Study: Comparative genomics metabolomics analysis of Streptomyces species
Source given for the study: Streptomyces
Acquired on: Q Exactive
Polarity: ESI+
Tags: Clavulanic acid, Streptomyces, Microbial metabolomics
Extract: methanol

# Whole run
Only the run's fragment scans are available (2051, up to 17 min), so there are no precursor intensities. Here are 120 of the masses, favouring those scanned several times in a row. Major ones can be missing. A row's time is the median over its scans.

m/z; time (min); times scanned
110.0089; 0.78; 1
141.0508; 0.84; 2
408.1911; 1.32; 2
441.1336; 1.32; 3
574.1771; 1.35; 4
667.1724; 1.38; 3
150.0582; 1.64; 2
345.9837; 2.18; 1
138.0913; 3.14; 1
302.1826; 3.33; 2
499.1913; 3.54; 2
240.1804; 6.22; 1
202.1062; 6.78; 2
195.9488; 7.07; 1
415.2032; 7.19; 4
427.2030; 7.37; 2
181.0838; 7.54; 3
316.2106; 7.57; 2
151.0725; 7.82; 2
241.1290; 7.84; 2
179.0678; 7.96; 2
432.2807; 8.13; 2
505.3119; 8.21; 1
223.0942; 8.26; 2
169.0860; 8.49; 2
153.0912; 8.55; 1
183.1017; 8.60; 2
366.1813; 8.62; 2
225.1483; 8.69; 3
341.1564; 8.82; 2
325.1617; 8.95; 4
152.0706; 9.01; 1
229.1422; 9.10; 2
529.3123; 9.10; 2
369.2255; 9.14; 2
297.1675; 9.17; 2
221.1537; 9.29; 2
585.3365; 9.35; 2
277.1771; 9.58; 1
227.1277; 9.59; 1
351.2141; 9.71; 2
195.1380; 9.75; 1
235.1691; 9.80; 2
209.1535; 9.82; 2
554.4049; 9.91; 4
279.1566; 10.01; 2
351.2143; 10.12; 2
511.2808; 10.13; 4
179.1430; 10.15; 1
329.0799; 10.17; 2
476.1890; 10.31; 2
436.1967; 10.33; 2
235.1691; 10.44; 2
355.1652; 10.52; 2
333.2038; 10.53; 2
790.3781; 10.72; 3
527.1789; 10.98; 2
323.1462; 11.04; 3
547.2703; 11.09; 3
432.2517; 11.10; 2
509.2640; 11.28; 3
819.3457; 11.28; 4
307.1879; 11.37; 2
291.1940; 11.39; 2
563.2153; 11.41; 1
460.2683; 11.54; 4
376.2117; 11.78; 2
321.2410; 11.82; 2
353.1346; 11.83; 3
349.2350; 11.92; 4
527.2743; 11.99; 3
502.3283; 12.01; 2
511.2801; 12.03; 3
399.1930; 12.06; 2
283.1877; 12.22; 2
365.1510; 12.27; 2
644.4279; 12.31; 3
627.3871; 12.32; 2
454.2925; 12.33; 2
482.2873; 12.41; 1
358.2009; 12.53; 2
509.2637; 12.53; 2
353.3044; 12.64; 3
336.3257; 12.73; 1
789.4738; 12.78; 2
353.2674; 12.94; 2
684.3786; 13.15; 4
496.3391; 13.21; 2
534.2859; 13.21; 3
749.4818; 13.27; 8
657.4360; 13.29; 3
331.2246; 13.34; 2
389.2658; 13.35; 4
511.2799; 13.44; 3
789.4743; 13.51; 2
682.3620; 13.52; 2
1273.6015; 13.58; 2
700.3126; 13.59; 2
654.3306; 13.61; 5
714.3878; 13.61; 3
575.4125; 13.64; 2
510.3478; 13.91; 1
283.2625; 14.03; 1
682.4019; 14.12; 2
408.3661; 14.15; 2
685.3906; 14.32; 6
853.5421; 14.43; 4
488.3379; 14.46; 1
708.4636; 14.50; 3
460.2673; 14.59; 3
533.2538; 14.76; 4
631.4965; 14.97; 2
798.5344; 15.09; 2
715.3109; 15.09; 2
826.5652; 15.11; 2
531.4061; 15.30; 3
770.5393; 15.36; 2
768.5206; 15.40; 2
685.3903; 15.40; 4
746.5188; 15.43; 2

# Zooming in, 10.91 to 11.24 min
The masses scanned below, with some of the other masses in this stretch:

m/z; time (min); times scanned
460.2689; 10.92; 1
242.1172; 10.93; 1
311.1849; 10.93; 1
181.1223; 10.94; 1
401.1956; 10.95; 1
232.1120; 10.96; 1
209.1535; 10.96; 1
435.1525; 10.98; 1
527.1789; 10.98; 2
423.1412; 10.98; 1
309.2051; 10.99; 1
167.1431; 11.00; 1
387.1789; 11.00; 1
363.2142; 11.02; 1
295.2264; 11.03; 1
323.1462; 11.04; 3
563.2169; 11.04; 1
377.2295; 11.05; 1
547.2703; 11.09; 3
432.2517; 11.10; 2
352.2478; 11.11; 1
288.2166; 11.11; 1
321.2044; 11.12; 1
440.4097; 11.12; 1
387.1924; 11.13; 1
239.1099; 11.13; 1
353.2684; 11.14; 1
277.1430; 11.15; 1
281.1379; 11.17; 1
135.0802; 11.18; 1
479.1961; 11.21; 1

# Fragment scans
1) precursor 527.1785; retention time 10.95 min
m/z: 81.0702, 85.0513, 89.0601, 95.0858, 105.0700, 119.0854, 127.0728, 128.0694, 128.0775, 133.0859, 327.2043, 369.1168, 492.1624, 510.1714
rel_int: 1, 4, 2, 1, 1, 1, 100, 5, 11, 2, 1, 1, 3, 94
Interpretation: Composition C28H28N2NaO7+; not identified further. This ion alone may not settle the call.

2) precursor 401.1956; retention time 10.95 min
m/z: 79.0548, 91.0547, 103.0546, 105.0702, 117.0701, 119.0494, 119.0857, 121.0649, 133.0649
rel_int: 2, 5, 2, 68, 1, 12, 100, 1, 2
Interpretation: Composition C23H29O6+; not identified further. Estimated probability 0.94.
Peak formulas, by exact mass:
- 91.0547: C7H7+
- 105.0702: C8H9+
- 119.0494: C8H7O+
- 119.0857: C9H11+

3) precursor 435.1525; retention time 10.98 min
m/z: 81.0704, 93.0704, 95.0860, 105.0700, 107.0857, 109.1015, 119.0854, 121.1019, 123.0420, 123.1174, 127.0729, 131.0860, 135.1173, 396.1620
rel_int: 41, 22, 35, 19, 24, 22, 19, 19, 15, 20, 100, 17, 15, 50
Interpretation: By mass alone: 135.1173 C10H15+, 131.0860 C10H11+, 123.1174 C9H15+, 121.1019 C9H13+, 119.0854 C9H11+, 109.1015 C8H13+, 107.0857 C8H11+, 105.0700 C8H9+, 95.0860 C7H11+, 93.0704 C7H9+, 81.0704 C6H9+.

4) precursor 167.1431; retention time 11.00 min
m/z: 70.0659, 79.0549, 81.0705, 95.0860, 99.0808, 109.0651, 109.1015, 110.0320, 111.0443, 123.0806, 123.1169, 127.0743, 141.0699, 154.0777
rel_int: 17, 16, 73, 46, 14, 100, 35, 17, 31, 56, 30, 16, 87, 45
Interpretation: Losses from the precursor: C5H8 to 99.0808. By mass alone: 123.1169 C9H15+, 123.0806 C8H11O+, 109.1015 C8H13+, 109.0651 C7H9O+, 99.0808 C6H11O+, 95.0860 C7H11+, 81.0705 C6H9+, 79.0549 C6H7+.

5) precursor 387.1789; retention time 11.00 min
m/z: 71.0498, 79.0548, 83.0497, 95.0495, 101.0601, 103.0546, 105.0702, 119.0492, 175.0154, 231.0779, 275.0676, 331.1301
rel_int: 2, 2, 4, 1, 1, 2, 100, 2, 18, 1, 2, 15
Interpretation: Tentative composition C22H27O6+. Estimated probability 0.64.
Peak formulas, by exact mass:
- 105.0702: C8H9+
Ranked candidates for C22H26O6 [M+H]+:
- 49% Cc1ccc(C2OC3COC(c4ccc(C)cc4)OC3C(C(O)CO)O2)cc1
- 51% other

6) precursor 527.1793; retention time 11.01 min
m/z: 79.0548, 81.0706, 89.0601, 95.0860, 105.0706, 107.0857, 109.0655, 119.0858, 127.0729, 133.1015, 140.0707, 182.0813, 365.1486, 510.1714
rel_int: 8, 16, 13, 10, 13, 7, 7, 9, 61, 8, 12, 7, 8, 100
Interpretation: By mass alone: 140.0707 C7H10NO2+, 133.1015 C10H13+, 119.0858 C9H11+, 109.0655 C7H9O+, 107.0857 C8H11+, 105.0706 C8H9+, 95.0860 C7H11+, 89.0601 C4H9O2+, 81.0706 C6H9+, 79.0548 C6H7+.

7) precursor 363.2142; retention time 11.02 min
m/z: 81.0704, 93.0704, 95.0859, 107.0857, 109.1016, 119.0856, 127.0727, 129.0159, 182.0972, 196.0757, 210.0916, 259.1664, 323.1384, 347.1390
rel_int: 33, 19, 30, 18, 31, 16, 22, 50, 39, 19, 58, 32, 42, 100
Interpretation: Tentative composition C19H32NaO5+. This ion alone may not settle the call. Much of the strong signal is not assigned to this ion.

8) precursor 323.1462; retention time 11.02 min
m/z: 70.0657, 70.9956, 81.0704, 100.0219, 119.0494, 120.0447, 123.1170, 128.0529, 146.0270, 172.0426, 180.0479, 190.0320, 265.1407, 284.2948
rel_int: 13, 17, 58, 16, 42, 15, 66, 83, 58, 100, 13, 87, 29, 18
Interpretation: By mass alone: 123.1170 C9H15+, 81.0704 C6H9+, 70.0657 C4H8N+.

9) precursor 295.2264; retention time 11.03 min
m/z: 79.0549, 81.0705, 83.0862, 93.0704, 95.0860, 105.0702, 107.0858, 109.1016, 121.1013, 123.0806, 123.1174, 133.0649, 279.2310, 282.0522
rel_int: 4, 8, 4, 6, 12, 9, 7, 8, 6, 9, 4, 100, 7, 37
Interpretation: Composition C18H31O3+; not identified further. Estimated probability 0.93.
Peak formulas, by exact mass:
- 79.0549: C6H7+
- 81.0705: C6H9+
- 83.0862: C6H11+
- 93.0704: C7H9+
- 95.0860: C7H11+
- 105.0702: C8H9+
- 107.0858: C8H11+
- 109.1016: C8H13+
- 121.1013: C9H13+
- 123.0806: C8H11O+
- 123.1174: C9H15+
- 133.0649: C9H9O+

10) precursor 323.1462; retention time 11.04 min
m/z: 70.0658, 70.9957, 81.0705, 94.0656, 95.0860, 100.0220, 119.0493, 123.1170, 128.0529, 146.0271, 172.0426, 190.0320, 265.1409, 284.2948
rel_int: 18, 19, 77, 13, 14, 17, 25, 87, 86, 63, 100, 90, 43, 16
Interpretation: By mass alone: 123.1170 C9H15+, 95.0860 C7H11+, 94.0656 C6H8N+, 81.0705 C6H9+, 70.0658 C4H8N+.

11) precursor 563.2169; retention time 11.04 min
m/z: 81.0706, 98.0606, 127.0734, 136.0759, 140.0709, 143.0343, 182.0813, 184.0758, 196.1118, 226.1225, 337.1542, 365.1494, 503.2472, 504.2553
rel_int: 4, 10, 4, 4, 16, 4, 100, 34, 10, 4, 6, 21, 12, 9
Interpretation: By mass alone: 140.0709 C7H10NO2+, 98.0606 C5H8NO+.

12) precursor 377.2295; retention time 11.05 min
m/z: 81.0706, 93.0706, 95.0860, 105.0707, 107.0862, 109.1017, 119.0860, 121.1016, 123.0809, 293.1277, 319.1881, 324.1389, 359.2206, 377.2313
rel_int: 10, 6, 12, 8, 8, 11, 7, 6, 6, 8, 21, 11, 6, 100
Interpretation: Losses from the precursor: H2O to 359.2206. By mass alone: 123.0809 C8H11O+, 121.1016 C9H13+, 119.0860 C9H11+, 109.1017 C8H13+, 107.0862 C8H11+, 105.0707 C8H9+, 95.0860 C7H11+, 93.0706 C7H9+, 81.0706 C6H9+.

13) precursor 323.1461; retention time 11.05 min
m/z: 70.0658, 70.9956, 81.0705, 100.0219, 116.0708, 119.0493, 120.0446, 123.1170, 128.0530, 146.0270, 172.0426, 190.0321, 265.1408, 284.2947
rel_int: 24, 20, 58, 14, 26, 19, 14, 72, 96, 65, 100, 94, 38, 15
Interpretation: By mass alone: 123.1170 C9H15+, 116.0708 C5H10NO2+, 81.0705 C6H9+, 70.0658 C4H8N+.

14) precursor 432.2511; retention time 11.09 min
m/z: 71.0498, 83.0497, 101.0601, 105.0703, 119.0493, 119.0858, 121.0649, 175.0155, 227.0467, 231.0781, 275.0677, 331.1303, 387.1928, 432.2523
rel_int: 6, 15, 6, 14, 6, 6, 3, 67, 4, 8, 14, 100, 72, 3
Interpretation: By mass alone: 119.0858 C9H11+, 105.0703 C8H9+, 101.0601 C5H9O2+, 83.0497 C5H7O+, 71.0498 C4H7O+. Formula candidates: C21H39NO6P+, score 0.49.

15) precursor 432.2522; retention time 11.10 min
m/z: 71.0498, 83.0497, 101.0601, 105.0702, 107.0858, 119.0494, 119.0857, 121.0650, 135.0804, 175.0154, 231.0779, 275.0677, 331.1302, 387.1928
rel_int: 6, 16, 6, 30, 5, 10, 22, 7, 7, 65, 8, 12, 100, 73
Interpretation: By mass alone: 135.0804 C9H11O+, 121.0650 C8H9O+, 119.0857 C9H11+, 107.0858 C8H11+, 105.0702 C8H9+, 101.0601 C5H9O2+, 83.0497 C5H7O+, 71.0498 C4H7O+.

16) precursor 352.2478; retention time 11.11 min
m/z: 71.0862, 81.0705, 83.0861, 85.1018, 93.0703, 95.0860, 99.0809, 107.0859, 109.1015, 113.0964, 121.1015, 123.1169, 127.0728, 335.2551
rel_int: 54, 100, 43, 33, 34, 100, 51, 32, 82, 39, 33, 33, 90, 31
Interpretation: Composition C20H34NO4+; not identified further. Estimated probability 0.91.
Peak formulas, by exact mass:
- 71.0862: C5H11+
- 81.0705: C6H9+
- 83.0861: C6H11+
- 85.1018: C6H13+
- 93.0703: C7H9+
- 95.0860: C7H11+
- 99.0809: C6H11O+
- 107.0859: C8H11+
- 109.1015: C8H13+
- 113.0964: C7H13O+
- 121.1015: C9H13+
- 123.1169: C9H15+

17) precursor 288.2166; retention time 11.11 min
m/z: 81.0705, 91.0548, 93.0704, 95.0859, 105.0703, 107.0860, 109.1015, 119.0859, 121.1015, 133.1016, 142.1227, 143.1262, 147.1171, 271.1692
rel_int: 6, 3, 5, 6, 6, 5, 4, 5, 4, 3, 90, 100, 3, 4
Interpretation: Tentative composition C15H30NO4+. This spectrum alone may not be enough to confirm it. Much of the strong signal is not assigned to this ion.

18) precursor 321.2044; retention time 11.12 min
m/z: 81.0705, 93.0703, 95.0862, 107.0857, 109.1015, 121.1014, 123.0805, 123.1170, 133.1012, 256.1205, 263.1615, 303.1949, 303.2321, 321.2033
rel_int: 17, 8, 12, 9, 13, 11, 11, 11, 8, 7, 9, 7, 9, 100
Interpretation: Tentative composition C17H30NaO4+. Estimated probability 0.59.
Peak formulas, by exact mass:
- 81.0705: C6H9+
- 93.0703: C7H9+
- 95.0862: C7H11+
- 107.0857: C8H11+
- 109.1015: C8H13+
- 121.1014: C9H13+
- 123.0805: C8H11O+
- 123.1170: C9H15+
- 133.1012: C10H13+
- 263.1615: C14H24NaO3+ (C3H6O lost)
- 303.1949: C17H28NaO3+ (H2O lost)
- 321.2033: precursor

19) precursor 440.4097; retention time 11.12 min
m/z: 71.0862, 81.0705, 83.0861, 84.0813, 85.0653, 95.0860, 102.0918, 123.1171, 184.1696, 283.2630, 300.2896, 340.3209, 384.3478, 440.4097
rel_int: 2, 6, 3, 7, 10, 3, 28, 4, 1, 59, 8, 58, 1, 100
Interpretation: Likely formula C27H53NO3 ([M+H]+, ion C27H54NO3+). Estimated probability 0.97. Class: Fatty Acyls.
Peak formulas, by exact mass:
- 81.0705: C6H9+
- 83.0861: C6H11+
- 84.0813: C5H10N+
- 85.0653: C5H9O+
- 95.0860: C7H11+
- 102.0918: C5H12NO+
- 123.1171: C9H15+
- 283.2630: C18H35O2+
- 300.2896: C18H38NO2+
- 340.3209: C21H42NO2+
- 440.4097: precursor
Ranked candidates for C27H53NO3 [M+H]+:
- 20% CCCCCCCCCCCCCCCC(=O)OCCN1C(C)(C)CC(O)CC1(C)C (in silico)
- 80% other

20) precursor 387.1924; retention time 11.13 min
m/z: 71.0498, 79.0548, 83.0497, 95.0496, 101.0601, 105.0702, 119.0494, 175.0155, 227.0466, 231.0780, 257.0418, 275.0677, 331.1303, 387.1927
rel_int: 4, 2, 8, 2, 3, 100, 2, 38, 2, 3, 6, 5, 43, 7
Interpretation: Tentative composition C21H27N2O5+. A better scan would help confirm this. Estimated probability 0.71.
Peak formulas, by exact mass:
- 71.0498: C4H7O+
- 83.0497: C5H7O+
- 105.0702: C8H9+
- 275.0677: C13H11N2O5+
- 331.1303: C17H19N2O5+ (C4H8 lost)
- 387.1927: precursor

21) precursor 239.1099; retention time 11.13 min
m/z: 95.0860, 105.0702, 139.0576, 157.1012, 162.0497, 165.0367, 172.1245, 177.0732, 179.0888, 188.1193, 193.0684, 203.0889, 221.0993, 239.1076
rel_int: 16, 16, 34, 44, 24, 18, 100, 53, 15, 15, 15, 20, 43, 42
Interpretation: Tentative composition C13H19O2S+. Estimated probability 0.83.
Peak formulas, by exact mass:
- 95.0860: C7H11+
- 105.0702: C8H9+
- 139.0576: C8H11S+
- 157.1012: C12H13+
- 162.0497: C10H10S+•
- 165.0367: C9H9OS+ (C4H10O lost)
- 172.1245: C13H16+•
- 177.0732: C11H13S+ (C2H6O2 lost)
- 179.0888: C11H15S+ (C2H4O2 lost)
- 188.1193: C13H16O+•
- 193.0684: C11H13OS+ (C2H6O lost)
- 203.0889: C13H15S+ (2 H2O lost)
- 221.0993: C13H17OS+ (H2O lost)

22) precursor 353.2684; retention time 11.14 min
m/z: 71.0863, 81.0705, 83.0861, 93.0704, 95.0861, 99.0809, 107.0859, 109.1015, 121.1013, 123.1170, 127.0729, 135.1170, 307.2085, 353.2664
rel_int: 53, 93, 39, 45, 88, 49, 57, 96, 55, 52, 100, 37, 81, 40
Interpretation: Composition C21H37O4+; not identified further. Estimated probability 1.00.
Peak formulas, by exact mass:
- 71.0863: C5H11+
- 81.0705: C6H9+
- 83.0861: C6H11+
- 93.0704: C7H9+
- 95.0861: C7H11+
- 99.0809: C6H11O+
- 107.0859: C8H11+
- 109.1015: C8H13+
- 121.1013: C9H13+
- 123.1170: C9H15+
- 135.1170: C10H15+
- 353.2664: precursor

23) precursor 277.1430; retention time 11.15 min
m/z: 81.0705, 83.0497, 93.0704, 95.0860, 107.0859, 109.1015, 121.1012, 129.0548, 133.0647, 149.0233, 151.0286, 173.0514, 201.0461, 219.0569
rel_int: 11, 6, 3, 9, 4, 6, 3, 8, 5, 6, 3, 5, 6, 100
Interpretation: By mass alone: 129.0548 C6H9O3+, 109.1015 C8H13+, 95.0860 C7H11+, 83.0497 C5H7O+, 81.0705 C6H9+.

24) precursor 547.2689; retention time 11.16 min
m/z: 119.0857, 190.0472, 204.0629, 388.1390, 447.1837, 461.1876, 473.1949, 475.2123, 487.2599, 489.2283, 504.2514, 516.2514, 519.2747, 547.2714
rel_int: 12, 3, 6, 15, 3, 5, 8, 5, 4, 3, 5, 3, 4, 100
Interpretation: Losses from the precursor: CO to 519.2747. By mass alone: 119.0857 C9H11+.

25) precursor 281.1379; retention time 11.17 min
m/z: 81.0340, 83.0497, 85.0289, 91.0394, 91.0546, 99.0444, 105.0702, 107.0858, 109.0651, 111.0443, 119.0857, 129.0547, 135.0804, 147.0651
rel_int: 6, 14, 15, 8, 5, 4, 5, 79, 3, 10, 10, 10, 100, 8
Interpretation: Composition C15H21O5+; not identified further. Estimated probability 0.99.
Peak formulas, by exact mass:
- 81.0340: C5H5O+
- 83.0497: C5H7O+
- 85.0289: C4H5O2+
- 91.0394: C3H7O3+
- 91.0546: C7H7+
- 105.0702: C8H9+
- 107.0858: C8H11+
- 111.0443: C6H7O2+
- 119.0857: C9H11+
- 129.0547: C6H9O3+
- 135.0804: C9H11O+
- 147.0651: C6H11O4+
Ranked candidates for C15H22O6 [M+H-H2O]+:
- 9% Cc1ccc(C2OC(CO)C(O)C(C(O)CO)O2)cc1C
- 5% Cc1ccc(C2OCC(O)C(C(O)C(O)CO)O2)c(C)c1
- 86% other

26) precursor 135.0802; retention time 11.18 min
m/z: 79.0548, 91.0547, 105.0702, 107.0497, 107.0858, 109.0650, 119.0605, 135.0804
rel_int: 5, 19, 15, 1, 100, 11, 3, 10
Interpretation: Composition C9H11O+; not identified further. Estimated probability 1.00. Class: Benzene and substituted derivatives.
Peak formulas, by exact mass:
- 79.0548: C6H7+ (C3H4O lost)
- 91.0547: C7H7+ (C2H4O lost)
- 105.0702: C8H9+ (CH2O lost)
- 107.0858: C8H11+ (CO lost)
- 109.0650: C7H9O+ (C2H2 lost)
- 135.0804: precursor

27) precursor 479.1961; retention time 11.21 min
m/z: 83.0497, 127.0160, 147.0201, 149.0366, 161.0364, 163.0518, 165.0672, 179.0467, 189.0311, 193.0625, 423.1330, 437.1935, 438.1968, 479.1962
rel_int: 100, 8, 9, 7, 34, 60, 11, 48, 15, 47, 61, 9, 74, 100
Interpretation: By mass alone: 83.0497 C5H7O+.

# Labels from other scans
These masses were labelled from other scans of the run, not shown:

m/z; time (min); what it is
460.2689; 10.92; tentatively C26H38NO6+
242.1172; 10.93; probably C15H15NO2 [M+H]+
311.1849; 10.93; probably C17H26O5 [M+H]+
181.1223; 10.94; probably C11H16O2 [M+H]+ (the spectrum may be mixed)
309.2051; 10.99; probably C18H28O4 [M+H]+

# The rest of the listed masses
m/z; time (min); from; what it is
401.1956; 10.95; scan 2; C23H29O6+
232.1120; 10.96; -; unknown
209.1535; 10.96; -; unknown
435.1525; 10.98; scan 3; unknown
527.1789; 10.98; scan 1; probably C28H28N2NaO7+
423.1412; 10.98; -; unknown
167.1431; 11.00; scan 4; unknown
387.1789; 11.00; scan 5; tentatively C22H27O6+
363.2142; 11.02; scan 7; tentatively C19H32NaO5+ (the spectrum may be mixed)
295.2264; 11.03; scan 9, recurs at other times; C18H31O3+ (perhaps background, or a peak's tail)
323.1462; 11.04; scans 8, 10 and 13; unknown
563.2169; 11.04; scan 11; unknown
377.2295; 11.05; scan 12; unknown
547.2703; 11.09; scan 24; unknown
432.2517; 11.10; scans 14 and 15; unknown
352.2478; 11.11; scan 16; C20H34NO4+
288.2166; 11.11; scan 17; tentatively C15H30NO4+ (the spectrum may be mixed)
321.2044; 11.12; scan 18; tentatively C17H30NaO4+
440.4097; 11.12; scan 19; probably C27H53NO3 [M+H]+
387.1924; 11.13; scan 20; tentatively C21H27N2O5+
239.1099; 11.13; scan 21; tentatively C13H19O2S+
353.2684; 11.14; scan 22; C21H37O4+
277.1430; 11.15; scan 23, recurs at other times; unknown (perhaps background, or a peak's tail)
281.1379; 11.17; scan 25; C15H21O5+
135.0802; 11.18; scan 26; C9H11O+
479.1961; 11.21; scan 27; unknown